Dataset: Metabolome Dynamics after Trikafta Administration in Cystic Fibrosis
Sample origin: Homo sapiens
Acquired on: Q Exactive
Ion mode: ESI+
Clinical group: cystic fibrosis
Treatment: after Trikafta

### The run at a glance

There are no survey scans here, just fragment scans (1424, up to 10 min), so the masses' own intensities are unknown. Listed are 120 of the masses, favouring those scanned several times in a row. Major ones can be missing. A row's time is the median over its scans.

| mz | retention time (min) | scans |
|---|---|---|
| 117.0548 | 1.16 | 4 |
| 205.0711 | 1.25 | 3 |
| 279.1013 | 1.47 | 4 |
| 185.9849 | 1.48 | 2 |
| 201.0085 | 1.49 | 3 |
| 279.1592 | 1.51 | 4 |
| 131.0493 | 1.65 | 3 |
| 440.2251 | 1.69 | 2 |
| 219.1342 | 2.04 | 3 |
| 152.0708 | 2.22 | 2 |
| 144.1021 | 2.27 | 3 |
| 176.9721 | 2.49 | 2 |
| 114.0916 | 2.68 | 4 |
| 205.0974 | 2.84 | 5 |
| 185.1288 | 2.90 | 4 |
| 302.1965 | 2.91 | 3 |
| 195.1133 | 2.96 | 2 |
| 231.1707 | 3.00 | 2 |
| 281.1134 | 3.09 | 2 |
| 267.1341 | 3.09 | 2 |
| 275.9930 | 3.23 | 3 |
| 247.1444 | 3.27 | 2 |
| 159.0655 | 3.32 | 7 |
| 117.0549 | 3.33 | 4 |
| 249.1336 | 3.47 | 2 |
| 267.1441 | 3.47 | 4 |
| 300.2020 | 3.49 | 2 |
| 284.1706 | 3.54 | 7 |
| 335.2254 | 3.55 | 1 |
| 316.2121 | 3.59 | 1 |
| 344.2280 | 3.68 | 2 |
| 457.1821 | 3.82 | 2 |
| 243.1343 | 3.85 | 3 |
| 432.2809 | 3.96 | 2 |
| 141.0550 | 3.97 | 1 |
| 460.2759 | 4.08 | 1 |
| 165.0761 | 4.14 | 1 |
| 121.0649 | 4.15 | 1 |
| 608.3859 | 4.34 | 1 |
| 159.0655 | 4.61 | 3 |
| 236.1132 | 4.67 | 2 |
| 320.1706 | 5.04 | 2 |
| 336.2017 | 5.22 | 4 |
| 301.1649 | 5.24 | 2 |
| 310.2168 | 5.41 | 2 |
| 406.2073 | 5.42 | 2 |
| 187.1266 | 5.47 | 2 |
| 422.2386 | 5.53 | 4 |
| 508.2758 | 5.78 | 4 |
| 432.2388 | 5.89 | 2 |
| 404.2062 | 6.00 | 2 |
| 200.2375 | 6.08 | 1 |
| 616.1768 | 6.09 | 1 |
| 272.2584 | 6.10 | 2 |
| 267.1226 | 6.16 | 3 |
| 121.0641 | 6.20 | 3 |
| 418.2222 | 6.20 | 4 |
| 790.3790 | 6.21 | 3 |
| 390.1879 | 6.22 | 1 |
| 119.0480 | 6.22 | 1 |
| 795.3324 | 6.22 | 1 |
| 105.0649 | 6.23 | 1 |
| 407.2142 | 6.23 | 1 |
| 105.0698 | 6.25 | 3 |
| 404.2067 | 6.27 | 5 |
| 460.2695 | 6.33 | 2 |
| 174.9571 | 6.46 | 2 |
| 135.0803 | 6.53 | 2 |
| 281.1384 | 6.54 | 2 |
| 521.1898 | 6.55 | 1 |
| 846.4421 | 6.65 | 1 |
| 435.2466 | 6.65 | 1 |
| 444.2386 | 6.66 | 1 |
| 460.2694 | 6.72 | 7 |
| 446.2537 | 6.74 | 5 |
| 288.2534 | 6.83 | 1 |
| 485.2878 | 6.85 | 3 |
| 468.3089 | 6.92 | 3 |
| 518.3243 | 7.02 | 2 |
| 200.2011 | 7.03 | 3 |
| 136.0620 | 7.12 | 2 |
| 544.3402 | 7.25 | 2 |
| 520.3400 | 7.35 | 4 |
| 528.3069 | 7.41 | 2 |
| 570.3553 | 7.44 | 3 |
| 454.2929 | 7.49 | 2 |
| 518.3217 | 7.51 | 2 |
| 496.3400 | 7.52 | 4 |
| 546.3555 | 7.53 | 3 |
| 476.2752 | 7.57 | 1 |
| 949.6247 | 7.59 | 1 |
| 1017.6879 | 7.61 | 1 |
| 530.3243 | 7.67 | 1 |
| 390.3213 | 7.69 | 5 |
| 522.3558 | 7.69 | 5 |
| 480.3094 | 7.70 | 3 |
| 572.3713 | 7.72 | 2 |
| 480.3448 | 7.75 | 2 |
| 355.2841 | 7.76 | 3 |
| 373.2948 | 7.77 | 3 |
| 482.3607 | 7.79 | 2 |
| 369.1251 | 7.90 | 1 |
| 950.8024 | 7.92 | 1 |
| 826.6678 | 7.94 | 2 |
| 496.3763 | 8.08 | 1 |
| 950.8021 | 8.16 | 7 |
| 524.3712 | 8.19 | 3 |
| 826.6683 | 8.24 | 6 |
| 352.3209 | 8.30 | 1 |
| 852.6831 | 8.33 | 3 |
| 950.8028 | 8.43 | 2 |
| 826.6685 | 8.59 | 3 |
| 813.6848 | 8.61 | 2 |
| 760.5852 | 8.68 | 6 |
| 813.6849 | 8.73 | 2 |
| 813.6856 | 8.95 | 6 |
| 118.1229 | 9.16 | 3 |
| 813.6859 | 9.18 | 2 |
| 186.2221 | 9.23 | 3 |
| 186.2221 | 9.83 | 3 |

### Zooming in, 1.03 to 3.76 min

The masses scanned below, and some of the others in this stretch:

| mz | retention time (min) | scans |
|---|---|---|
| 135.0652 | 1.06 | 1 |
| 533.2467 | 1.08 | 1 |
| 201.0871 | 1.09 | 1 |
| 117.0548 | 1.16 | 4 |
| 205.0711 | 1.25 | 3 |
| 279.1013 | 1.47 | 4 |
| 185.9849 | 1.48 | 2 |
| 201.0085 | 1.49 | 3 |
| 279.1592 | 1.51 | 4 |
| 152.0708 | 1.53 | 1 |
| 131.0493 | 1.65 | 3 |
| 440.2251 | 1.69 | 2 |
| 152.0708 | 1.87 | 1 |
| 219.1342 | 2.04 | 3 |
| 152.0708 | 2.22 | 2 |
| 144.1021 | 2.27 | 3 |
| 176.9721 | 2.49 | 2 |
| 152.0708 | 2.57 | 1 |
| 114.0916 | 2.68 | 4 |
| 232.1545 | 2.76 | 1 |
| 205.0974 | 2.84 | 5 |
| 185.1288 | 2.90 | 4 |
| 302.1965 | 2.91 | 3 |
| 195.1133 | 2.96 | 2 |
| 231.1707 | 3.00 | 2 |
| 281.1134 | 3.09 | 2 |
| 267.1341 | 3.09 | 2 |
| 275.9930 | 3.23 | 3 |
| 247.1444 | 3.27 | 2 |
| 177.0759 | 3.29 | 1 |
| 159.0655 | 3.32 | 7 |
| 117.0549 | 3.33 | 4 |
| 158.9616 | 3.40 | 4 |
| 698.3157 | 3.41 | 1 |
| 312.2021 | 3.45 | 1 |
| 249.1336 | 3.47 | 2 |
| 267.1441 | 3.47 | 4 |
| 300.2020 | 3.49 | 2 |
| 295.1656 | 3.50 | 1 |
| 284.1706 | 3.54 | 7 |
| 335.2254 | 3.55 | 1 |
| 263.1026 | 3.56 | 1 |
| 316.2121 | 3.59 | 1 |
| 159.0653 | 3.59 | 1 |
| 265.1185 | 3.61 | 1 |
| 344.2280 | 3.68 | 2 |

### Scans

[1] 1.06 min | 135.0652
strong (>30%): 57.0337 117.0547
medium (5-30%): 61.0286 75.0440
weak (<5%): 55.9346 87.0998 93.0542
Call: Tentatively Glycerine acetate, CC(=O)OCC(O)CO (C5H10O4, [M+H]+). (p = 0.58). Likely class: Glycerolipids.
Annotated peaks: 117.0547 C5H9O3+ (H2O lost) | 75.0440 C3H7O2+ (C2H4O2 lost) | 61.0286 C2H5O2+ (C3H6O2 lost) | 57.0337 C3H5O+ (C2H6O3 lost)
Candidates for C5H10O4 [M+H]+, with the chance of each: 0.58 Glycerine acetate, CC(=O)OCC(O)CO | 0.09 2-acetylglycerol, CC(=O)OC(CO)CO | 0.04 1,2-dihydroxypropyl acetate, CC(=O)OC(O)C(C)O | 0.29 not listed

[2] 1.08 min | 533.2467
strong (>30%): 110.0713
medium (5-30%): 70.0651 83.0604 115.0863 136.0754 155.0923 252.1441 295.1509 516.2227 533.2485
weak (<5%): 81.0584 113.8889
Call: Low-mass fragments fit 155.0923 C6H11N4O+, 136.0754 C8H10NO+, 115.0863 C5H11N2O+, 110.0713 C5H8N3+, 83.0604 C4H7N2+, 70.0651 C4H8N+. Possible markers: 110.0713 (histidine immonium). Candidate ion formulas, none certain: C23H33N8O7+ 0.37. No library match.

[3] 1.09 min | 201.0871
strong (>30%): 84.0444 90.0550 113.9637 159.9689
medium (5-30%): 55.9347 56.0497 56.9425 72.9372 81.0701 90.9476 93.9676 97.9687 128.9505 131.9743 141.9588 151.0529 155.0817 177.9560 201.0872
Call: Ion formula C8H13N2O4+; adduct and structure open.

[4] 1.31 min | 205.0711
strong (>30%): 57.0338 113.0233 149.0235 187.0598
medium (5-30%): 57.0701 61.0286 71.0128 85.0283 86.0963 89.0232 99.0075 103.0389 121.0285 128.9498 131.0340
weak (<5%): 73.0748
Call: Precursor ion composition C8H13O6+; no structure assigned.
Annotated peaks: 187.0598 C8H11O5+ (H2O lost) | 131.0340 C5H7O4+ (C3H6O2 lost) | 121.0285 C7H5O2+ | 113.0233 C5H5O3+ (C3H8O3 lost) | 103.0389 C4H7O3+ | 99.0075 C4H3O3+ | 89.0232 C3H5O3+ | 85.0283 C4H5O2+ | 71.0128 C3H3O2+ | 61.0286 C2H5O2+ | 57.0701 C4H9+ | 57.0338 C3H5O+

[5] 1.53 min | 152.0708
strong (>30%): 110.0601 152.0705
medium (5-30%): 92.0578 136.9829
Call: Likely formula C8H9NO2 ([M+H]+, ion C8H10NO2+). (p = 0.94).
Annotated peaks: 152.0705 C8H10NO2+ (precursor) | 110.0601 C6H8NO+ (C2H2O lost)
Candidates for C8H9NO2 [M+H]+, with the chance of each: 0.27 Acetaminophen, CC(=O)Nc1ccc(O)cc1 | 0.73 not listed

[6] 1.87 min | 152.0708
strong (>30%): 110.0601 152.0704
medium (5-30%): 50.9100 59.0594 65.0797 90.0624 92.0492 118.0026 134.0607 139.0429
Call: Likely formula C8H9NO2 ([M+H]+, ion C8H10NO2+). (p = 0.98).
Annotated peaks: 152.0704 C8H10NO2+ (precursor) | 134.0607 C8H8NO+ (H2O lost) | 110.0601 C6H8NO+ (C2H2O lost) | 92.0492 C6H6N+ (C2H4O2 lost)
Candidates for C8H9NO2 [M+H]+, with the chance of each: 0.32 3-Acetamidophenol, CC(=O)Nc1cccc(O)c1 | 0.07 Acetaminophen, CC(=O)Nc1ccc(O)cc1 | 0.61 not listed

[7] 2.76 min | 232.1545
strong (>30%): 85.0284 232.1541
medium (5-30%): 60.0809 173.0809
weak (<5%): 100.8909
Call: Ion formula C11H22NO4+; adduct and structure open. (p = 1.00).
Annotated peaks: 232.1541 C11H22NO4+ (precursor) | 173.0809 C8H13O4+ (C3H9N lost) | 85.0284 C4H5O2+ | 60.0809 C3H10N+

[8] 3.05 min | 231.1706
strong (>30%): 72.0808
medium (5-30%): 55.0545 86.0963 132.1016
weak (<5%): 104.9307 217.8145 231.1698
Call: Likely formula C11H22N2O3 ([M+H]+, ion C11H23N2O3+). (p = 1.00). Likely class: Carboxylic acids and derivatives.
Annotated peaks: 231.1698 C11H23N2O3+ (precursor) | 132.1016 C6H14NO2+ (C5H9NO lost) | 86.0963 C5H12N+ | 72.0808 C4H10N+ | 55.0545 C4H7+
Candidates for C11H22N2O3 [M+H]+, with the chance of each: 0.08 Valylleucine, CC(C)CC(NC(=O)C(N)C(C)C)C(=O)O | 0.05 ValylIsoleucine, CCC(C)C(NC(=O)C(N)C(C)C)C(=O)O | 0.87 not listed

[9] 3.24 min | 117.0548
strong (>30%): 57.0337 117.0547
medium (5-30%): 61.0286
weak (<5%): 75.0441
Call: Ion formula C5H9O3+; adduct and structure open. Possibly formed in the source. (p = 1.00).
Annotated peaks: 117.0547 C5H9O3+ (precursor) | 61.0286 C2H5O2+ (C3H4O lost) | 57.0337 C3H5O+ (C2H4O2 lost)

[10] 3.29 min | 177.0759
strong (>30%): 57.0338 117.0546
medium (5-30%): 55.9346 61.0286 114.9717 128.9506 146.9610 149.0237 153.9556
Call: Likely formula C7H12O5 ([M+H]+, ion C7H13O5+). (p = 0.97).
Annotated peaks: 117.0546 C5H9O3+ (C2H4O2 lost) | 61.0286 C2H5O2+ | 57.0338 C3H5O+
Candidates for C7H12O5 [M+H]+, with the chance of each: 0.46 Glyceryl diacetate, CC(=O)OCC(CO)OC(C)=O | 0.09 methyl 4-acetyloxy-2-hydroxybutanoate, COC(=O)C(O)CCOC(C)=O | 0.45 not listed

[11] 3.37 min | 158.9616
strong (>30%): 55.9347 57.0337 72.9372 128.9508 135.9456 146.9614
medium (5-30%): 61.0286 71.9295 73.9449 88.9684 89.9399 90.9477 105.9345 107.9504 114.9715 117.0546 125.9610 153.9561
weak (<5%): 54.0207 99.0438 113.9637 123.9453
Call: Reads as salt cluster ion. (p = 0.80)

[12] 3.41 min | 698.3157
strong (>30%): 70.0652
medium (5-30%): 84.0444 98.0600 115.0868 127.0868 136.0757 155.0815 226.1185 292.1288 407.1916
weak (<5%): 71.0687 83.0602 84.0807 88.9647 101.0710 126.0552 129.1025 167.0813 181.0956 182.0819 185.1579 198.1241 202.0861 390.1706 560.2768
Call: Likely formula C33H43N7O10 ([M+H]+, ion C33H44N7O10+). (p = 0.98). Likely class: Polypeptides.
Annotated peaks: 292.1288 C14H18N3O4+ | 226.1185 C10H16N3O3+ | 198.1241 C9H16N3O2+ | 155.0815 C7H11N2O2+ | 136.0757 C8H10NO+ | 127.0868 C6H11N2O+ | 126.0552 C6H8NO2+ | 115.0868 C5H11N2O+ | 101.0710 C4H9N2O+ | 98.0600 C5H8NO+ | 84.0807 C5H10N+ | 84.0444 C4H6NO+ | 70.0652 C4H8N+
Candidates for C33H43N7O10 [M+H]+, with the chance of each: 0.17 NC(=O)CCC(NC(=O)C1CCCN1C(=O)C(CCC(N)=O)NC(=O)C(N)Cc1ccc(O)cc1)C(=O)NC(Cc1ccc(O)cc1)C(=O)O (in silico) | 0.83 not listed

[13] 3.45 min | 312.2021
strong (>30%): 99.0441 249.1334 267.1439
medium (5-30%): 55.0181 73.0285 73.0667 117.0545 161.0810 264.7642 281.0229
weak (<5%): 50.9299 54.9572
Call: Tentatively CCOC(=O)CCOCCOCCOCCOCCO or a related isomer (C13H26O7, [M+NH4]+). (p = 0.51). Likely class: Carboxylic acids and derivatives.
Annotated peaks: 267.1439 C11H23O7+ (C2H7N lost) | 249.1334 C11H21O6+ | 161.0810 C7H13O4+ | 117.0545 C5H9O3+ | 99.0441 C5H7O2+ | 73.0285 C3H5O2+ | 55.0181 C3H3O+
Candidates for C13H26O7 [M+NH4]+, with the chance of each: 0.35 CCOC(=O)CCOCCOCCOCCOCCO | 0.24 CCOCCOCCOCCOCCOCCC(=O)O | 0.41 not listed

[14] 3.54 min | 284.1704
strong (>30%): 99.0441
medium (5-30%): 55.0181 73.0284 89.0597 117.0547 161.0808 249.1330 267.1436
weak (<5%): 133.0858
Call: Ion formula C11H26NO7+; adduct and structure open. (p = 1.00).
Annotated peaks: 267.1436 C11H23O7+ (NH3 lost) | 249.1330 C11H21O6+ (H2O + NH3 lost) | 117.0547 C5H9O3+ | 99.0441 C5H7O2+ | 89.0597 C4H9O2+ | 73.0284 C3H5O2+ | 55.0181 C3H3O+

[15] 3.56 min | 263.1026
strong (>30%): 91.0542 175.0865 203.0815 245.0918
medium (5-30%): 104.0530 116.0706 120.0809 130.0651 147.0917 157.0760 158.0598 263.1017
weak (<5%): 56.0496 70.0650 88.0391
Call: Tentatively O=C(O)CC1NC(=O)C(Cc2ccccc2)NC1=O or a related isomer (C13H14N2O4, [M+H]+). (p = 0.65).
Annotated peaks: 263.1017 C13H15N2O4+ (precursor) | 245.0918 C13H13N2O3+ (H2O lost) | 203.0815 C11H11N2O2+ (C2H4O2 lost) | 175.0865 C10H11N2O+ (C3H4O3 lost) | 158.0598 C10H8NO+ | 157.0760 C10H9N2+ | 147.0917 C9H11N2+ | 130.0651 C9H8N+ | 120.0809 C8H10N+ | 116.0706 C5H10NO2+ | 91.0542 C7H7+

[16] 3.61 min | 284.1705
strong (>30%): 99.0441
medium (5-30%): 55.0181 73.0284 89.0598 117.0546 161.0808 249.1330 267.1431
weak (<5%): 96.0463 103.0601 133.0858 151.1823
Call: Likely formula C11H22O7 ([M+NH4]+, ion C11H26NO7+). (p = 1.00).
Annotated peaks: 267.1431 C11H23O7+ (NH3 lost) | 249.1330 C11H21O6+ (H2O + NH3 lost) | 117.0546 C5H9O3+ | 99.0441 C5H7O2+ | 89.0598 C4H9O2+ | 73.0284 C3H5O2+ | 55.0181 C3H3O+
Candidates for C11H22O7 [M+NH4]+, with the chance of each: 0.10 O=C(O)CCOCCOCCOCCOCCO (in silico) | 0.05 O=C(CCOCCOCCOCCO)OCCO (in silico) | 0.85 not listed

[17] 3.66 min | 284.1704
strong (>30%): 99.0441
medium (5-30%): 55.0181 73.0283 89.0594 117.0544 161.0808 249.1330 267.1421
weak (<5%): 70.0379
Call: Ion formula C11H26NO7+; adduct and structure open. (p = 1.00).
Annotated peaks: 249.1330 C11H21O6+ (H2O + NH3 lost) | 117.0544 C5H9O3+ | 99.0441 C5H7O2+ | 89.0594 C4H9O2+ | 73.0283 C3H5O2+ | 55.0181 C3H3O+

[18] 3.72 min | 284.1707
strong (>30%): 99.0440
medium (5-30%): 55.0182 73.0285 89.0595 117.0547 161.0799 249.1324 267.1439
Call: Ion formula C11H26NO7+; adduct and structure open. (p = 1.00).
Annotated peaks: 267.1439 C11H23O7+ (NH3 lost) | 249.1324 C11H21O6+ (H2O + NH3 lost) | 117.0547 C5H9O3+ | 99.0440 C5H7O2+ | 89.0595 C4H9O2+ | 73.0285 C3H5O2+ | 55.0182 C3H3O+

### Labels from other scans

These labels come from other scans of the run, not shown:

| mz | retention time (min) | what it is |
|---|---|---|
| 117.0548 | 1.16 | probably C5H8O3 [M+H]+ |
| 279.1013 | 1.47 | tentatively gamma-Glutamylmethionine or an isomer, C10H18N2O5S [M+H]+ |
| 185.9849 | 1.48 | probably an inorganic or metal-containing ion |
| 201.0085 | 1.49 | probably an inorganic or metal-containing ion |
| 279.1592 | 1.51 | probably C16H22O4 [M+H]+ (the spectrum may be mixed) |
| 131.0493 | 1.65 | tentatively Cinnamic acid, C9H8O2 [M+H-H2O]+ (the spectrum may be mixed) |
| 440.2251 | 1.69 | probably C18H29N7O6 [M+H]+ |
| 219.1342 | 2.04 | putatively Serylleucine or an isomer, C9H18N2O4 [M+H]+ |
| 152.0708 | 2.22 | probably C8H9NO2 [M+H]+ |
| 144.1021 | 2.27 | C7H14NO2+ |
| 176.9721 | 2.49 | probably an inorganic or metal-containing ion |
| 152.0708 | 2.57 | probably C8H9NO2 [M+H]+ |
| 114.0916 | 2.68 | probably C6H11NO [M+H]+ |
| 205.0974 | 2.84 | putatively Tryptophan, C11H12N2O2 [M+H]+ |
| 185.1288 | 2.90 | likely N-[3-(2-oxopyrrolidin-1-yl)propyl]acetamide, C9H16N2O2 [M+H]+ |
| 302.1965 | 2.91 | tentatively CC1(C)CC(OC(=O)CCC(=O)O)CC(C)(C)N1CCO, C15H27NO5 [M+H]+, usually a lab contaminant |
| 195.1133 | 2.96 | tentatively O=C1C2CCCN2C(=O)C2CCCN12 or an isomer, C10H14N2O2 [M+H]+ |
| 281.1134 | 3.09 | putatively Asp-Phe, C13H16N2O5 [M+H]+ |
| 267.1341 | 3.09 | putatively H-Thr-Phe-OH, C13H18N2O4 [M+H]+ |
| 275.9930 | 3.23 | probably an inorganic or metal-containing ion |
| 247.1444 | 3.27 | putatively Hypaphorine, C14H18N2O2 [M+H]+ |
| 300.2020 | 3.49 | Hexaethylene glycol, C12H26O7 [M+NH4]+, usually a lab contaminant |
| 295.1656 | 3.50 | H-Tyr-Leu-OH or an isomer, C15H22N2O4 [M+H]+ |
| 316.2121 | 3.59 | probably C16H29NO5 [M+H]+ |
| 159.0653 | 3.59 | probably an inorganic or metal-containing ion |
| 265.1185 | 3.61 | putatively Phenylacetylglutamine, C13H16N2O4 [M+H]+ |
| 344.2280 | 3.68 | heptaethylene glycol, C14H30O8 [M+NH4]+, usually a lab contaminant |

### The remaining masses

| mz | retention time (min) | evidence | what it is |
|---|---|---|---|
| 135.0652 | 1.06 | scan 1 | tentatively Glycerine acetate, C5H10O4 [M+H]+ |
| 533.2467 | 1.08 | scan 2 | unknown |
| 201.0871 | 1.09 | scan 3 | probably C8H13N2O4+ |
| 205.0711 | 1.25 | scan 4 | C8H13O6+ |
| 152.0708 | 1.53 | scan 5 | probably C8H9NO2 [M+H]+ |
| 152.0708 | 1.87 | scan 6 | probably C8H9NO2 [M+H]+ |
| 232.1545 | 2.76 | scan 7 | C11H22NO4+ |
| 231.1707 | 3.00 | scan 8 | probably C11H22N2O3 [M+H]+ |
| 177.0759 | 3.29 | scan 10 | probably C7H12O5 [M+H]+ |
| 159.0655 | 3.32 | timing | probably [M+H-H2O]+ of the molecule that gives 177.0759 (C7H12O5) |
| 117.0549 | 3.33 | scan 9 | C5H9O3+ |
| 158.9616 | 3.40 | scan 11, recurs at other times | probably a salt cluster ion (perhaps background, or a peak's tail) |
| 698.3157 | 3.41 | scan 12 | probably C33H43N7O10 [M+H]+ |
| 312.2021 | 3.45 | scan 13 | tentatively CCOC(=O)CCOCCOCCOCCOCCO or an isomer, C13H26O7 [M+NH4]+, usually a lab contaminant |
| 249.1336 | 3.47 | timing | probably [M+H-H2O]+ of the molecule that gives 284.1706 (C11H22O7), in a PEG-type series, so probably a contaminant |
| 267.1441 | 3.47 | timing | probably [M+H]+ of the molecule that gives 284.1706 (C11H22O7), in a PEG-type series, so probably a contaminant |
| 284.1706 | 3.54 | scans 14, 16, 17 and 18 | probably C11H22O7 [M+NH4]+, in a PEG-type series, so probably a contaminant |
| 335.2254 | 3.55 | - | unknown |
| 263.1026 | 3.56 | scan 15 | tentatively O=C(O)CC1NC(=O)C(Cc2ccccc2)NC1=O or an isomer, C13H14N2O4 [M+H]+ |

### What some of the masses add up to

- At 3.29 min, 2 masses probably come from one molecule, C7H12O5: 177.0759 [M+H]+ and 159.0655 [M+H-H2O]+.
- At 3.54 min, 3 masses probably come from one molecule, C11H22O7, in a PEG-type series, so probably a contaminant: 284.1706 [M+NH4]+, 267.1441 [M+H]+ and 249.1336 [M+H-H2O]+.